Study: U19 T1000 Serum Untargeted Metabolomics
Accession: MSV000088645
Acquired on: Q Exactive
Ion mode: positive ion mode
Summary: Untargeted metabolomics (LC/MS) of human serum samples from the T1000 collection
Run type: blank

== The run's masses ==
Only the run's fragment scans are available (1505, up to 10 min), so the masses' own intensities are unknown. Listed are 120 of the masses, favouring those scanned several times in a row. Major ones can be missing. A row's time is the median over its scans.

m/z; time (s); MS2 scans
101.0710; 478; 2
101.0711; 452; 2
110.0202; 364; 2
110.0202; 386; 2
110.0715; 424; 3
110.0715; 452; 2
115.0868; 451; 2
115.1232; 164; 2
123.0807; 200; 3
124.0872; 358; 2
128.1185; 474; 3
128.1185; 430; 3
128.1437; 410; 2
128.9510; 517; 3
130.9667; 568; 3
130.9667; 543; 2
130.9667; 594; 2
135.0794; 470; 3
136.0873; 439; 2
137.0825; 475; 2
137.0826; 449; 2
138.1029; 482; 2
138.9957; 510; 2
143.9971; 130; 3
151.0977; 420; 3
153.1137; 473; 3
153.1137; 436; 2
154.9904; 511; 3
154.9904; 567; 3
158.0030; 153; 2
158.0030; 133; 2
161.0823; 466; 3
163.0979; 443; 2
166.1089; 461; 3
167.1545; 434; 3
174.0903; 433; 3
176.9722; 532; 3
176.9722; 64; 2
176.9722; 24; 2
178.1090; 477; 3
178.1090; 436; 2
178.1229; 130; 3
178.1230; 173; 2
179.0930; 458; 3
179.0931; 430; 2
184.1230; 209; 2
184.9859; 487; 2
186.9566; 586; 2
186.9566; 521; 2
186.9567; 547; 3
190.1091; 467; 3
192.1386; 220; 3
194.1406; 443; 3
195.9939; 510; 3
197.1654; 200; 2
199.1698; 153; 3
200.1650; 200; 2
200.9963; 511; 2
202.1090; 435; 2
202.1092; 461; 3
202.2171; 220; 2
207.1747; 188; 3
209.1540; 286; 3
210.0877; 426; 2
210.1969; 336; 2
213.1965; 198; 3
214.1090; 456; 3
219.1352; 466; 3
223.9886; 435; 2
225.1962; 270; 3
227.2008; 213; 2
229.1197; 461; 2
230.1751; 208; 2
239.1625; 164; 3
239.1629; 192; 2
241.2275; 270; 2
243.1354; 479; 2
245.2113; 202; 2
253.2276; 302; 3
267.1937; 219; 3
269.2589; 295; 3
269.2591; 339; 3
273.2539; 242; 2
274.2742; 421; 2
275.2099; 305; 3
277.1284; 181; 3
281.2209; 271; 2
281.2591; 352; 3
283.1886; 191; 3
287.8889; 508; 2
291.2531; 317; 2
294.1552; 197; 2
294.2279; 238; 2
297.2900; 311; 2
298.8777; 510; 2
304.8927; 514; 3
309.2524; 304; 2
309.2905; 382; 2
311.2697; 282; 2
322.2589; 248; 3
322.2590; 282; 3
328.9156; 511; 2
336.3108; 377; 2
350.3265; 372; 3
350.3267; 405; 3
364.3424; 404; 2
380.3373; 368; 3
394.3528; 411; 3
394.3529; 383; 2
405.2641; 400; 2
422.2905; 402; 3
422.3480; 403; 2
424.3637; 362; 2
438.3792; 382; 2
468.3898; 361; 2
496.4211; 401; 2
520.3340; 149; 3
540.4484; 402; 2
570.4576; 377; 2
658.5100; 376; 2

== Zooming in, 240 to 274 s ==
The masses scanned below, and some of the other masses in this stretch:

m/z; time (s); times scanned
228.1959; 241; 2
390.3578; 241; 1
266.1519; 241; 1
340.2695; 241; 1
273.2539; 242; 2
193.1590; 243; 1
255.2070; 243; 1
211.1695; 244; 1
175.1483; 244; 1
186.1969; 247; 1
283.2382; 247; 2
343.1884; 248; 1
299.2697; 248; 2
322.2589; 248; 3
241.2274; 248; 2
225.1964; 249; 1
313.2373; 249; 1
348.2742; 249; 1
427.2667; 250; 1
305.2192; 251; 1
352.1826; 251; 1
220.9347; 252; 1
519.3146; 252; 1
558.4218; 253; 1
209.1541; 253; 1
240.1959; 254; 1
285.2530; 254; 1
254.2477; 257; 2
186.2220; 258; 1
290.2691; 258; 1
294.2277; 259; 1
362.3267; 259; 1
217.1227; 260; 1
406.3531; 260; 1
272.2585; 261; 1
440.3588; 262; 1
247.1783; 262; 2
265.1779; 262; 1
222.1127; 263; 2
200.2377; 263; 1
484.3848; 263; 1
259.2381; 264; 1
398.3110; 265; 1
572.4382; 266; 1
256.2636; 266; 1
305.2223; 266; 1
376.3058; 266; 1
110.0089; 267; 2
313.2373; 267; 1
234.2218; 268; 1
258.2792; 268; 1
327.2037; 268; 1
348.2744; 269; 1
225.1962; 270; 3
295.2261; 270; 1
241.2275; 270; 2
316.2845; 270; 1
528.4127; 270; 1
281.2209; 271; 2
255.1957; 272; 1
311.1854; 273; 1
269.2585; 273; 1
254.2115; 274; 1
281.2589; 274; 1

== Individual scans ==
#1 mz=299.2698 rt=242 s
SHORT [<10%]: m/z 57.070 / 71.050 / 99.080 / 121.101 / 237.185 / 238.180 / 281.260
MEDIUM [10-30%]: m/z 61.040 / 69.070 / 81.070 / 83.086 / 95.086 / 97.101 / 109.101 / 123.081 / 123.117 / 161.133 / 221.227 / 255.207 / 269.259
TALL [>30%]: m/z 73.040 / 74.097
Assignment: Best ion formula, uncertain: C17H35N2O2+. This ion alone may not settle the call. Confidence 0.58.
Annotated peaks:
281.260 C17H33N2O+ (H2O lost)
269.259 C16H33N2O+ (CH2O lost)
255.207 C14H27N2O2+ (C3H8 lost)
221.227 C16H29+ (CH6N2O2 lost)
161.133 C12H17+
123.117 C9H15+
123.081 C8H11O+
121.101 C9H13+
109.101 C8H13+
99.080 C6H11O+
97.101 C7H13+
95.086 C7H11+
83.086 C6H11+
81.070 C6H9+
74.097 C4H12N+
73.040 C2H5N2O+
71.050 C4H7O+
69.070 C5H9+
57.070 C4H9+

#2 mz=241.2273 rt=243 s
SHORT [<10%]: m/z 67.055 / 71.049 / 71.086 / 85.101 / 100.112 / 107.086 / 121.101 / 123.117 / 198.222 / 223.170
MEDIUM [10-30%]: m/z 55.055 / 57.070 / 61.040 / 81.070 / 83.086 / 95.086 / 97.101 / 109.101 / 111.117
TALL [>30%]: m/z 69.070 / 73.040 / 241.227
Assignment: C14H29N2O+; most likely C14H28N2O as [M+H]+. No structure assigned. Confidence 0.84.
Annotated peaks:
241.227 C14H29N2O+ (precursor)
198.222 C13H28N+ (HNCO lost)
123.117 C9H15+
121.101 C9H13+
111.117 C8H15+
109.101 C8H13+
107.086 C8H11+
100.112 C6H14N+
97.101 C7H13+
95.086 C7H11+
85.101 C6H13+
83.086 C6H11+
81.070 C6H9+
73.040 C2H5N2O+
71.086 C5H11+
71.049 C4H7O+
69.070 C5H9+
67.055 C5H7+
57.070 C4H9+
55.055 C4H7+
Possible structures for C14H28N2O [M+H]+ (probability):
5,5-dipentyl-1,3-diazinan-2-one, CCCCCC1(CCCCC)CNC(=O)NC1 8%
4-undecylimidazolidin-2-one, CCCCCCCCCCCC1CNC(=O)N1 8%
something else 84%

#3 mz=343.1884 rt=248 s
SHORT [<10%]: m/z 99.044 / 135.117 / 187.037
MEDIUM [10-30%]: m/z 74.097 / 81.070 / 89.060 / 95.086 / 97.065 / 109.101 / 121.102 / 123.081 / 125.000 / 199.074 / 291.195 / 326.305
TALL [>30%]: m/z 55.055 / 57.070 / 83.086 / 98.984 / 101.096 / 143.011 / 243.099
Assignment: C16H32KO5+; most likely C16H32O5 as [M+K]+. No structure assigned. This ion alone may not settle the call. Confidence 0.82.
Annotated peaks:
243.099 C10H20KO4+
199.074 C8H16KO3+
187.037 C6H12KO4+
143.011 C4H8KO3+
135.117 C10H15+
125.000 C4H6KO2+
123.081 C8H11O+
121.102 C9H13+
109.101 C8H13+
101.096 C6H13O+
99.044 C5H7O2+
98.984 C2H4KO2+
97.065 C6H9O+
95.086 C7H11+
89.060 C4H9O2+
83.086 C6H11+
81.070 C6H9+
57.070 C4H9+
55.055 C4H7+

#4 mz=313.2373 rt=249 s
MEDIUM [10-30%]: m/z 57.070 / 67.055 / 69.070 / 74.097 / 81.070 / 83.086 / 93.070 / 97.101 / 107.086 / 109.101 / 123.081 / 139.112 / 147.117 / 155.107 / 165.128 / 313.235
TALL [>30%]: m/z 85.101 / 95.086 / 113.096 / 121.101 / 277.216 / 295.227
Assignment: Ion formula C18H33O4+; adduct and structure open. Confidence 0.99.
Annotated peaks:
313.235 C18H33O4+ (precursor)
295.227 C18H31O3+ (H2O lost)
277.216 C18H29O2+ (2 H2O lost)
165.128 C11H17O+
155.107 C9H15O2+
147.117 C11H15+
139.112 C9H15O+
123.081 C8H11O+
121.101 C9H13+
113.096 C7H13O+
109.101 C8H13+
107.086 C8H11+
97.101 C7H13+
95.086 C7H11+
93.070 C7H9+
85.101 C6H13+
83.086 C6H11+
81.070 C6H9+
69.070 C5H9+
67.055 C5H7+
57.070 C4H9+
Possible structures for C18H32O4 [M+H]+ (probability):
10,12-dioxooctadecanoic acid, CCCCCCC(=O)CC(=O)CCCCCCCCC(=O)O 13%
something else 87%

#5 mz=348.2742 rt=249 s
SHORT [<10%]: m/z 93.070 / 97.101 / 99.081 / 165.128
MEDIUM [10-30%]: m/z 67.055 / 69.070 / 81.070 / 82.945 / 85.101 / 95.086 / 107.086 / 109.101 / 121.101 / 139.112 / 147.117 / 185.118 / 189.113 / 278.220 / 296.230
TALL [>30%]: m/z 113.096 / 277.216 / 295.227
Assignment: A weak lead: FA 18:1;O3, C18H34O5, [M+NH4]+. Confidence 0.56.
Annotated peaks:
295.227 C18H31O3+ (2 H2O + NH3 lost)
277.216 C18H29O2+
189.113 C9H17O4+
185.118 C10H17O3+
165.128 C11H17O+
147.117 C11H15+
139.112 C9H15O+
121.101 C9H13+
113.096 C7H13O+
109.101 C8H13+
107.086 C8H11+
99.081 C6H11O+
97.101 C7H13+
95.086 C7H11+
93.070 C7H9+
85.101 C6H13+
81.070 C6H9+
69.070 C5H9+
67.055 C5H7+

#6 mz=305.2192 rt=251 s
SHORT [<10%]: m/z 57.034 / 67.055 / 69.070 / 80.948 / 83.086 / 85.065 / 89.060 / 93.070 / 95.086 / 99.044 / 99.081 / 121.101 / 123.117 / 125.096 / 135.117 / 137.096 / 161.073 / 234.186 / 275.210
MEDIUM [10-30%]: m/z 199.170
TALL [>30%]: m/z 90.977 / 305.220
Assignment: Best ion formula, uncertain: C16H30N2NaO2+. This ion alone may not settle the call. Confidence 0.58.
Annotated peaks:
305.220 C16H30N2NaO2+ (precursor)
275.210 C15H28N2NaO+ (CH2O lost)
234.186 C15H24NO+
199.170 C12H23O2+
137.096 C9H13O+
135.117 C10H15+
125.096 C8H13O+
123.117 C9H15+
121.101 C9H13+
99.081 C6H11O+
99.044 C5H7O2+
95.086 C7H11+
93.070 C7H9+
85.065 C5H9O+
83.086 C6H11+
69.070 C5H9+
67.055 C5H7+
57.034 C3H5O+

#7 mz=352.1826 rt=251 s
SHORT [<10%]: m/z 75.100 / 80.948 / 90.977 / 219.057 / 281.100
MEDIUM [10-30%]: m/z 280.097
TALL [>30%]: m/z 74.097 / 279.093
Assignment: Fragments with one fitting formula: 74.097 C4H12N+. Formula candidates: C23H27ClN+, score 0.16.

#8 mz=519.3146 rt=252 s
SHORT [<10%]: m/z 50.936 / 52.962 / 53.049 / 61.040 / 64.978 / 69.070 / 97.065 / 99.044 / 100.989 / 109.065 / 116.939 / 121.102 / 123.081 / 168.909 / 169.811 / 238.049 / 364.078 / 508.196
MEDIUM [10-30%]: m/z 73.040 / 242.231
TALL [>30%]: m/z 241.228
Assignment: Fragments with one fitting formula: 97.065 C6H9O+, 73.040 C2H5N2O+.

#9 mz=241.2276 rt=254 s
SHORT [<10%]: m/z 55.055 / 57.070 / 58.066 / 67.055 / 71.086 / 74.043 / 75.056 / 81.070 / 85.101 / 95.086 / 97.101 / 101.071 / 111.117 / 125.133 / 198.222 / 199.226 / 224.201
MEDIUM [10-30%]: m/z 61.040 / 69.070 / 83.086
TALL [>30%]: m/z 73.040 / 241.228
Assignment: Ion formula C14H29N2O+; adduct and structure open. Confidence 0.97.
Annotated peaks:
241.228 C14H29N2O+ (precursor)
198.222 C13H28N+ (HNCO lost)
111.117 C8H15+
97.101 C7H13+
83.086 C6H11+
73.040 C2H5N2O+
69.070 C5H9+
57.070 C4H9+

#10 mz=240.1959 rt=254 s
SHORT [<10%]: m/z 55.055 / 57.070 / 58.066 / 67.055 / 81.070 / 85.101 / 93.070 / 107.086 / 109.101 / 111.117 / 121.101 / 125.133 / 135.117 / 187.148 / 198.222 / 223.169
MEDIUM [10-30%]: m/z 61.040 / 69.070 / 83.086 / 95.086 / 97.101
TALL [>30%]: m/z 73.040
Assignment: C14H26NO2+; most likely C14H22O2 as [M+NH4]+. No structure assigned. Much of the strong signal is not assigned to this ion.

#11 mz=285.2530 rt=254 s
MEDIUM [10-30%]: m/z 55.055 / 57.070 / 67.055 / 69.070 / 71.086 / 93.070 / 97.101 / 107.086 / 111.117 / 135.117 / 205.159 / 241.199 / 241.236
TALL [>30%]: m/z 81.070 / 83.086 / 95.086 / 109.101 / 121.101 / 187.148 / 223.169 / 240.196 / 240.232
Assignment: Neutral losses: CH3NO to 240.232, C2H7N to 240.196. Fragments with one fitting formula: 111.117 C8H15+, 109.101 C8H13+, 97.101 C7H13+, 95.086 C7H11+, 83.086 C6H11+, 81.070 C6H9+, 71.086 C5H11+, 69.070 C5H9+, 67.055 C5H7+, 57.070 C4H9+, 55.055 C4H7+.

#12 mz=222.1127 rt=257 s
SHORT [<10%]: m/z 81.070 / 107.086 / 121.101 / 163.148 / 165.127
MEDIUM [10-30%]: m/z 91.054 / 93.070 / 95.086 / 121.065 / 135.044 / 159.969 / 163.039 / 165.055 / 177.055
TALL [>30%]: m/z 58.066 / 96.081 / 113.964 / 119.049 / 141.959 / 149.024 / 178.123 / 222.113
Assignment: Ion formula C12H16NO3+; adduct and structure open. Confidence 1.00.
Annotated peaks:
222.113 C12H16NO3+ (precursor)
178.123 C11H16NO+ (CO2 lost)
177.055 C10H9O3+ (C2H7N lost)
165.055 C9H9O3+ (C3H7N lost)
163.039 C9H7O3+ (C3H9N lost)
149.024 C8H5O3+ (C4H11N lost)
135.044 C8H7O2+ (C4H9NO lost)
121.101 C9H13+
121.065 C8H9O+
119.049 C8H7O+
107.086 C8H11+
96.081 C6H10N+
95.086 C7H11+
93.070 C7H9+
91.054 C7H7+
81.070 C6H9+
58.066 C3H8N+
Possible structures for C12H16NO3 [M]+ (probability):
C[N+](C)(C)CC(=O)c1ccc(C(=O)O)cc1 (in silico) 10%
[2-(1,3-benzodioxol-5-yl)-2-oxoethyl]-trimethylazanium, C[N+](C)(C)CC(=O)c1ccc2c(c1)OCO2 3%
something else 87%

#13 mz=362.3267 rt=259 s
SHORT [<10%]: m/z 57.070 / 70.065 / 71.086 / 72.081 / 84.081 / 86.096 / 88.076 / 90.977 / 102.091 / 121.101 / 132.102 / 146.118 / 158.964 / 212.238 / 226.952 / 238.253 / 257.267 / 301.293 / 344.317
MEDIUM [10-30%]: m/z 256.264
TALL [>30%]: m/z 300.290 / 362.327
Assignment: [M+H]+ of C20H43NO4; a weak lead is CCCCCCCCCCCCN(CCOCCO)CCOCCO or something close to it. Confidence 0.52.
Annotated peaks:
362.327 C20H44NO4+ (precursor)
300.290 C18H38NO2+ (C2H6O2 lost)
256.264 C16H34NO+
146.118 C7H16NO2+
132.102 C6H14NO2+
88.076 C4H10NO+
70.065 C4H8N+

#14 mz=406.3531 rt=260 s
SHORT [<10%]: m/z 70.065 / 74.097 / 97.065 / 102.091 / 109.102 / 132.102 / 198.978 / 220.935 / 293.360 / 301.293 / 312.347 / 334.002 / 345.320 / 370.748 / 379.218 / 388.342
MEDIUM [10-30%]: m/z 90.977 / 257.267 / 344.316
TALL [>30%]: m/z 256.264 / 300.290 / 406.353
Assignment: Best ion formula, uncertain: C22H48NO5+. Confidence 0.85.
Annotated peaks:
406.353 C22H48NO5+ (precursor)
388.342 C22H46NO4+ (H2O lost)
344.316 C20H42NO3+ (C2H6O2 lost)
300.290 C18H38NO2+
256.264 C16H34NO+
132.102 C6H14NO2+
109.102 C8H13+
102.091 C5H12NO+
97.065 C6H9O+
74.097 C4H12N+
70.065 C4H8N+

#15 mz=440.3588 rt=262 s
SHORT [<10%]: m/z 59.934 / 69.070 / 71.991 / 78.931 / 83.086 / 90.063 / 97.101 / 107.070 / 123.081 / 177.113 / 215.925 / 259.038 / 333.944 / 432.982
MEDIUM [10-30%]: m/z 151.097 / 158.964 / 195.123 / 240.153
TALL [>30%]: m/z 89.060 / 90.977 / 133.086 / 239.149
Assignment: C22H50NO7+; most likely C22H46O7 as [M+NH4]+. No structure assigned. Confidence 0.92.
Annotated peaks:
239.149 C10H23O6+
195.123 C8H19O5+
177.113 C8H17O4+
151.097 C6H15O4+
133.086 C6H13O3+
123.081 C8H11O+
107.070 C4H11O3+
97.101 C7H13+
89.060 C4H9O2+
83.086 C6H11+
Possible structures for C22H46O7 [M+NH4]+ (probability):
OCCCCCCCCCCCCOCCOCCOCCOCCOCCO 21%
CCCCCCCCCCC(O)COCCOCCOCCOCCOCCO 5%
something else 74%

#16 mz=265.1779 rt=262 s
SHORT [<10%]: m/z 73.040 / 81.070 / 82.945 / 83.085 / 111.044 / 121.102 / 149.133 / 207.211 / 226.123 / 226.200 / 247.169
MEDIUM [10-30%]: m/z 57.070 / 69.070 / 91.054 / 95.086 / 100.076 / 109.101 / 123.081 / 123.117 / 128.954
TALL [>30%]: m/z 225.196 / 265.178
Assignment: Fragments with one fitting formula: 149.133 C11H17+, 123.117 C9H15+, 109.101 C8H13+, 100.076 C5H10NO+, 95.086 C7H11+, 91.054 C7H7+, 83.085 C6H11+, 81.070 C6H9+, 73.040 C2H5N2O+, 69.070 C5H9+, 57.070 C4H9+.

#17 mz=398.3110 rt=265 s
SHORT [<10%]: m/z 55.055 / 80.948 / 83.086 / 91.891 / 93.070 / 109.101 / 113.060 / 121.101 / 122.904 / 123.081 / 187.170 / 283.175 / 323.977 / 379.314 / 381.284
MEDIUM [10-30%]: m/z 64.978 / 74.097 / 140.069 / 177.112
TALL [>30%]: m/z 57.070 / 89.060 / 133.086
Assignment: C19H44NO7+; most likely C19H40O7 as [M+NH4]+. No structure assigned. Confidence 0.94. Class: Organooxygen compounds.
Annotated peaks:
283.175 C12H27O7+
187.170 C11H23O2+
177.112 C8H17O4+
133.086 C6H13O3+
123.081 C8H11O+
121.101 C9H13+
113.060 C6H9O2+
109.101 C8H13+
93.070 C7H9+
89.060 C4H9O2+
83.086 C6H11+
57.070 C4H9+
55.055 C4H7+
Possible structures for C19H40O7 [M+NH4]+ (probability):
CCCCCCCOCCOCCOCCOCCOCCOCCO 35%
something else 65%

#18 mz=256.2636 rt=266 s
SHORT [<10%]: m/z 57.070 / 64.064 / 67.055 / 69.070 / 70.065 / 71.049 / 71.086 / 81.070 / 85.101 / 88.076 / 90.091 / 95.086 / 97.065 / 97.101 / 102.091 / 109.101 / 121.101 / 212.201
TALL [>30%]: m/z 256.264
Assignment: Ion formula C16H34NO+; adduct and structure open. Confidence 1.00. Class: Organonitrogen compounds.
Annotated peaks:
256.264 C16H34NO+ (precursor)
212.201 C13H26NO+ (C3H8 lost)
121.101 C9H13+
109.101 C8H13+
102.091 C5H12NO+
97.101 C7H13+
97.065 C6H9O+
95.086 C7H11+
90.091 C4H12NO+
88.076 C4H10NO+
85.101 C6H13+
81.070 C6H9+
71.086 C5H11+
71.049 C4H7O+
70.065 C4H8N+
69.070 C5H9+
67.055 C5H7+
57.070 C4H9+

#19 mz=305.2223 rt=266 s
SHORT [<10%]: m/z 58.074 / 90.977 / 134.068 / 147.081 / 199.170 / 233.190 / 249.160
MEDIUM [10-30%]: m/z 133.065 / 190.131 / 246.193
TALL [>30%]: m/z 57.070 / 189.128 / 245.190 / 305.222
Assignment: C18H29N2O2+; most likely C18H28N2O2 as [M+H]+. No structure assigned. Confidence 0.77.
Annotated peaks:
305.222 C18H29N2O2+ (precursor)
245.190 C17H25O+ (CH4N2O lost)
189.128 C13H17O+
133.065 C9H9O+
57.070 C4H9+

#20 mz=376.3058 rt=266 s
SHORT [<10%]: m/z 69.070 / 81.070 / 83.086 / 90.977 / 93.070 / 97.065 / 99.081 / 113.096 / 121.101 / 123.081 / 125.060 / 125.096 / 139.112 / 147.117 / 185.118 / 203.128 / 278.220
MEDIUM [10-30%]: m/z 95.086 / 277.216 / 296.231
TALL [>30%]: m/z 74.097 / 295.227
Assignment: Best ion formula, uncertain: C20H42NO5+. Confidence 0.65.
Annotated peaks:
295.227 C18H31O3+
277.216 C18H29O2+
203.128 C10H19O4+
185.118 C10H17O3+
147.117 C11H15+
139.112 C9H15O+
125.096 C8H13O+
125.060 C7H9O2+
123.081 C8H11O+
121.101 C9H13+
113.096 C7H13O+
99.081 C6H11O+
97.065 C6H9O+
95.086 C7H11+
93.070 C7H9+
83.086 C6H11+
81.070 C6H9+
69.070 C5H9+

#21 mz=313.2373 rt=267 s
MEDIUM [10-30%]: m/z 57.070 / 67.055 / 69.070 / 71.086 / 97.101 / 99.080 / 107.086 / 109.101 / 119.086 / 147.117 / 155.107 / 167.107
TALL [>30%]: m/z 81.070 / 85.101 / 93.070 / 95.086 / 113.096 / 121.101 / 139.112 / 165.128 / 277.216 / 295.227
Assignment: Ion formula C18H33O4+; adduct and structure open. Confidence 0.99.
Annotated peaks:
295.227 C18H31O3+ (H2O lost)
277.216 C18H29O2+ (2 H2O lost)
167.107 C10H15O2+
165.128 C11H17O+
155.107 C9H15O2+
147.117 C11H15+
139.112 C9H15O+
121.101 C9H13+
119.086 C9H11+
113.096 C7H13O+
109.101 C8H13+
107.086 C8H11+
99.080 C6H11O+
97.101 C7H13+
95.086 C7H11+
93.070 C7H9+
85.101 C6H13+
81.070 C6H9+
71.086 C5H11+
69.070 C5H9+
67.055 C5H7+
57.070 C4H9+

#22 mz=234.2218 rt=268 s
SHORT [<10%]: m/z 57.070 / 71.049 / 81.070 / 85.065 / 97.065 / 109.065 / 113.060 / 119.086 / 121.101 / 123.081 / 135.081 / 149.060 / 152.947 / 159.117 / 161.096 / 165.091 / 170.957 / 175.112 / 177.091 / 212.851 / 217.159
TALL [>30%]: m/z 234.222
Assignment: Ion formula C16H28N+; adduct and structure open. This scan alone may not settle the call.

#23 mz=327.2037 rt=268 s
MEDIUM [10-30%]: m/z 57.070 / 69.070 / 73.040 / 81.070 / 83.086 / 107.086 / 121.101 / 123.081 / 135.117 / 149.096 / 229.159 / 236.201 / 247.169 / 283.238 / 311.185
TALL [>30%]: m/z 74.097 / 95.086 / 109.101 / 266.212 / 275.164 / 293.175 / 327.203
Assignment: Elutes with scan 19, and the two masses fit one molecule, C18H28N2O2, as [M+H]+ there and [M+Na]+ here. Going by this scan only: Fragments with one fitting formula: 149.096 C10H13O+, 135.117 C10H15+, 123.081 C8H11O+, 121.101 C9H13+, 109.101 C8H13+, 107.086 C8H11+, 95.086 C7H11+, 83.086 C6H11+, 81.070 C6H9+, 74.097 C4H12N+, 73.040 C2H5N2O+, 69.070 C5H9+, 57.070 C4H9+.

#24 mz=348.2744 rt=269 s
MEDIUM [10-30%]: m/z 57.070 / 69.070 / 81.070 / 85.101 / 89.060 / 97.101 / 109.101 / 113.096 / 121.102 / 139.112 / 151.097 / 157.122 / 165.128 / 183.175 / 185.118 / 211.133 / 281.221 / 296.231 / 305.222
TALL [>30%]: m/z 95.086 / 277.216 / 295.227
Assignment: A weak lead: FA 18:1;O3, C18H34O5, [M+NH4]+. Confidence 0.54.
Annotated peaks:
295.227 C18H31O3+ (2 H2O + NH3 lost)
277.216 C18H29O2+
185.118 C10H17O3+
183.175 C12H23O+
165.128 C11H17O+
157.122 C9H17O2+
151.097 C6H15O4+
139.112 C9H15O+
121.102 C9H13+
113.096 C7H13O+
109.101 C8H13+
97.101 C7H13+
95.086 C7H11+
85.101 C6H13+
81.070 C6H9+
69.070 C5H9+
57.070 C4H9+

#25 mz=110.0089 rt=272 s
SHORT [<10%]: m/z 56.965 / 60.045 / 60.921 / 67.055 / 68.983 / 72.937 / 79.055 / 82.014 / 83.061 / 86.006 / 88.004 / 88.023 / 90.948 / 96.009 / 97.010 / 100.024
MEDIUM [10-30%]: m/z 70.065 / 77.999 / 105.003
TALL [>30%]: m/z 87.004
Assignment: Reads as magnesium adduct ion (MgC3H4NO2+). Confidence 0.94.

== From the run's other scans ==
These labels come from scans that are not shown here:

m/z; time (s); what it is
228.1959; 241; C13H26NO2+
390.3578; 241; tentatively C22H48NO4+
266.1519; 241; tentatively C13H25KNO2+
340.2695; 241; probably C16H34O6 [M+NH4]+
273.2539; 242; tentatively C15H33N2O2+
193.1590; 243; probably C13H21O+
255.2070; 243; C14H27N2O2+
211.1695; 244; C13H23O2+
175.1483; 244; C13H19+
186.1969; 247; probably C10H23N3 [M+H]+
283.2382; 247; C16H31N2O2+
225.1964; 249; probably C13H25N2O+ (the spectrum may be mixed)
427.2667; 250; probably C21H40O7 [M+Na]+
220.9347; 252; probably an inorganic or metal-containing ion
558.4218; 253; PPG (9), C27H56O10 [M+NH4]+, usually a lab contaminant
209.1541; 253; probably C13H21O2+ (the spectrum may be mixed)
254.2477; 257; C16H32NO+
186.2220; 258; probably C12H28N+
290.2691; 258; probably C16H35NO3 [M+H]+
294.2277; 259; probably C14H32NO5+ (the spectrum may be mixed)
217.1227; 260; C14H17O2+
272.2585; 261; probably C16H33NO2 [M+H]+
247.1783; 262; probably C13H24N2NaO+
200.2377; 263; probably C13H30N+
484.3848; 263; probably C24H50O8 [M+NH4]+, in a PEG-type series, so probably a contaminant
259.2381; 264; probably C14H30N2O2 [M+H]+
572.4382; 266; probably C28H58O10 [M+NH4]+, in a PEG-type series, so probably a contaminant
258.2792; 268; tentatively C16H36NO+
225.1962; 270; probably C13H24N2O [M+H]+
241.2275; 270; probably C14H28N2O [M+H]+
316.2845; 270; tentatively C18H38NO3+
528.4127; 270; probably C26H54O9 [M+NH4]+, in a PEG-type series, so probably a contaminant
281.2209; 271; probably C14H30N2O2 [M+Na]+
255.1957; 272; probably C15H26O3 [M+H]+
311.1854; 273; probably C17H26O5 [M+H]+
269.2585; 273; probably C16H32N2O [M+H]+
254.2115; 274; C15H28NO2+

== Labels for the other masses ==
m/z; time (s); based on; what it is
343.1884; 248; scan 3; probably C16H32O5 [M+K]+
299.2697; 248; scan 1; tentatively C17H35N2O2+
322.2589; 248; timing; probably [M+NH4]+ of the molecule that gives 343.1884 (C16H32O5)
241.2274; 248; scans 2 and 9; probably C14H28N2O [M+H]+
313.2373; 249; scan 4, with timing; probably [M+H-H2O]+ of the molecule that gives 348.2742 (tentatively FA 18:1;O3)
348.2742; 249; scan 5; tentatively FA 18:1;O3, C18H34O5 [M+NH4]+
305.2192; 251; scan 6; tentatively C16H30N2NaO2+
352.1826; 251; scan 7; unlabelled
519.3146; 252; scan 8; unlabelled
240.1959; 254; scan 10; probably C14H22O2 [M+NH4]+ (the spectrum may be mixed)
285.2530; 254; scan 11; unlabelled
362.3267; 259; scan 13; tentatively CCCCCCCCCCCCN(CCOCCO)CCOCCO or an isomer, C20H43NO4 [M+H]+, usually a lab contaminant
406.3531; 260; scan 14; tentatively C22H48NO5+
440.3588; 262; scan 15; probably C22H46O7 [M+NH4]+, in a PEG-type series, so probably a contaminant
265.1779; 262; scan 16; unlabelled
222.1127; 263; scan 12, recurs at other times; C12H16NO3+ (perhaps background, or a peak's tail)
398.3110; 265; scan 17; probably C19H40O7 [M+NH4]+
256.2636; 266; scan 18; C16H34NO+
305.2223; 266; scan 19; probably C18H28N2O2 [M+H]+
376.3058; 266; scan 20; tentatively C20H42NO5+
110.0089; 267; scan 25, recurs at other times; probably a magnesium adduct ion (perhaps background, or a peak's tail)
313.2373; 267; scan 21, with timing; probably [M+H-H2O]+ of the molecule that gives 348.2744 (tentatively FA 18:1;O3)
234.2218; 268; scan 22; probably C16H28N+
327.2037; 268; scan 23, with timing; probably [M+Na]+ of the molecule that gives 305.2223 (C18H28N2O2)
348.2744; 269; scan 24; tentatively FA 18:1;O3, C18H34O5 [M+NH4]+
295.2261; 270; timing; probably [M+H-2H2O]+ of the molecule that gives 348.2744 (tentatively FA 18:1;O3)
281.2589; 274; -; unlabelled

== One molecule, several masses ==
- At 248 s, 2 masses probably come from one molecule, C16H32O5: 343.1884 [M+K]+ and 322.2589 [M+NH4]+.
- At 249 s, 2 masses probably come from one molecule, tentatively FA 18:1;O3 (C18H34O5): 348.2742 [M+NH4]+ and 313.2373 [M+H-H2O]+.
- At 266 s, 2 masses probably come from one molecule, C18H28N2O2: 305.2223 [M+H]+ and 327.2037 [M+Na]+.
- At 269 s, 3 masses probably come from one molecule, tentatively FA 18:1;O3 (C18H34O5): 348.2744 [M+NH4]+, 313.2373 [M+H-H2O]+ and 295.2261 [M+H-2H2O]+.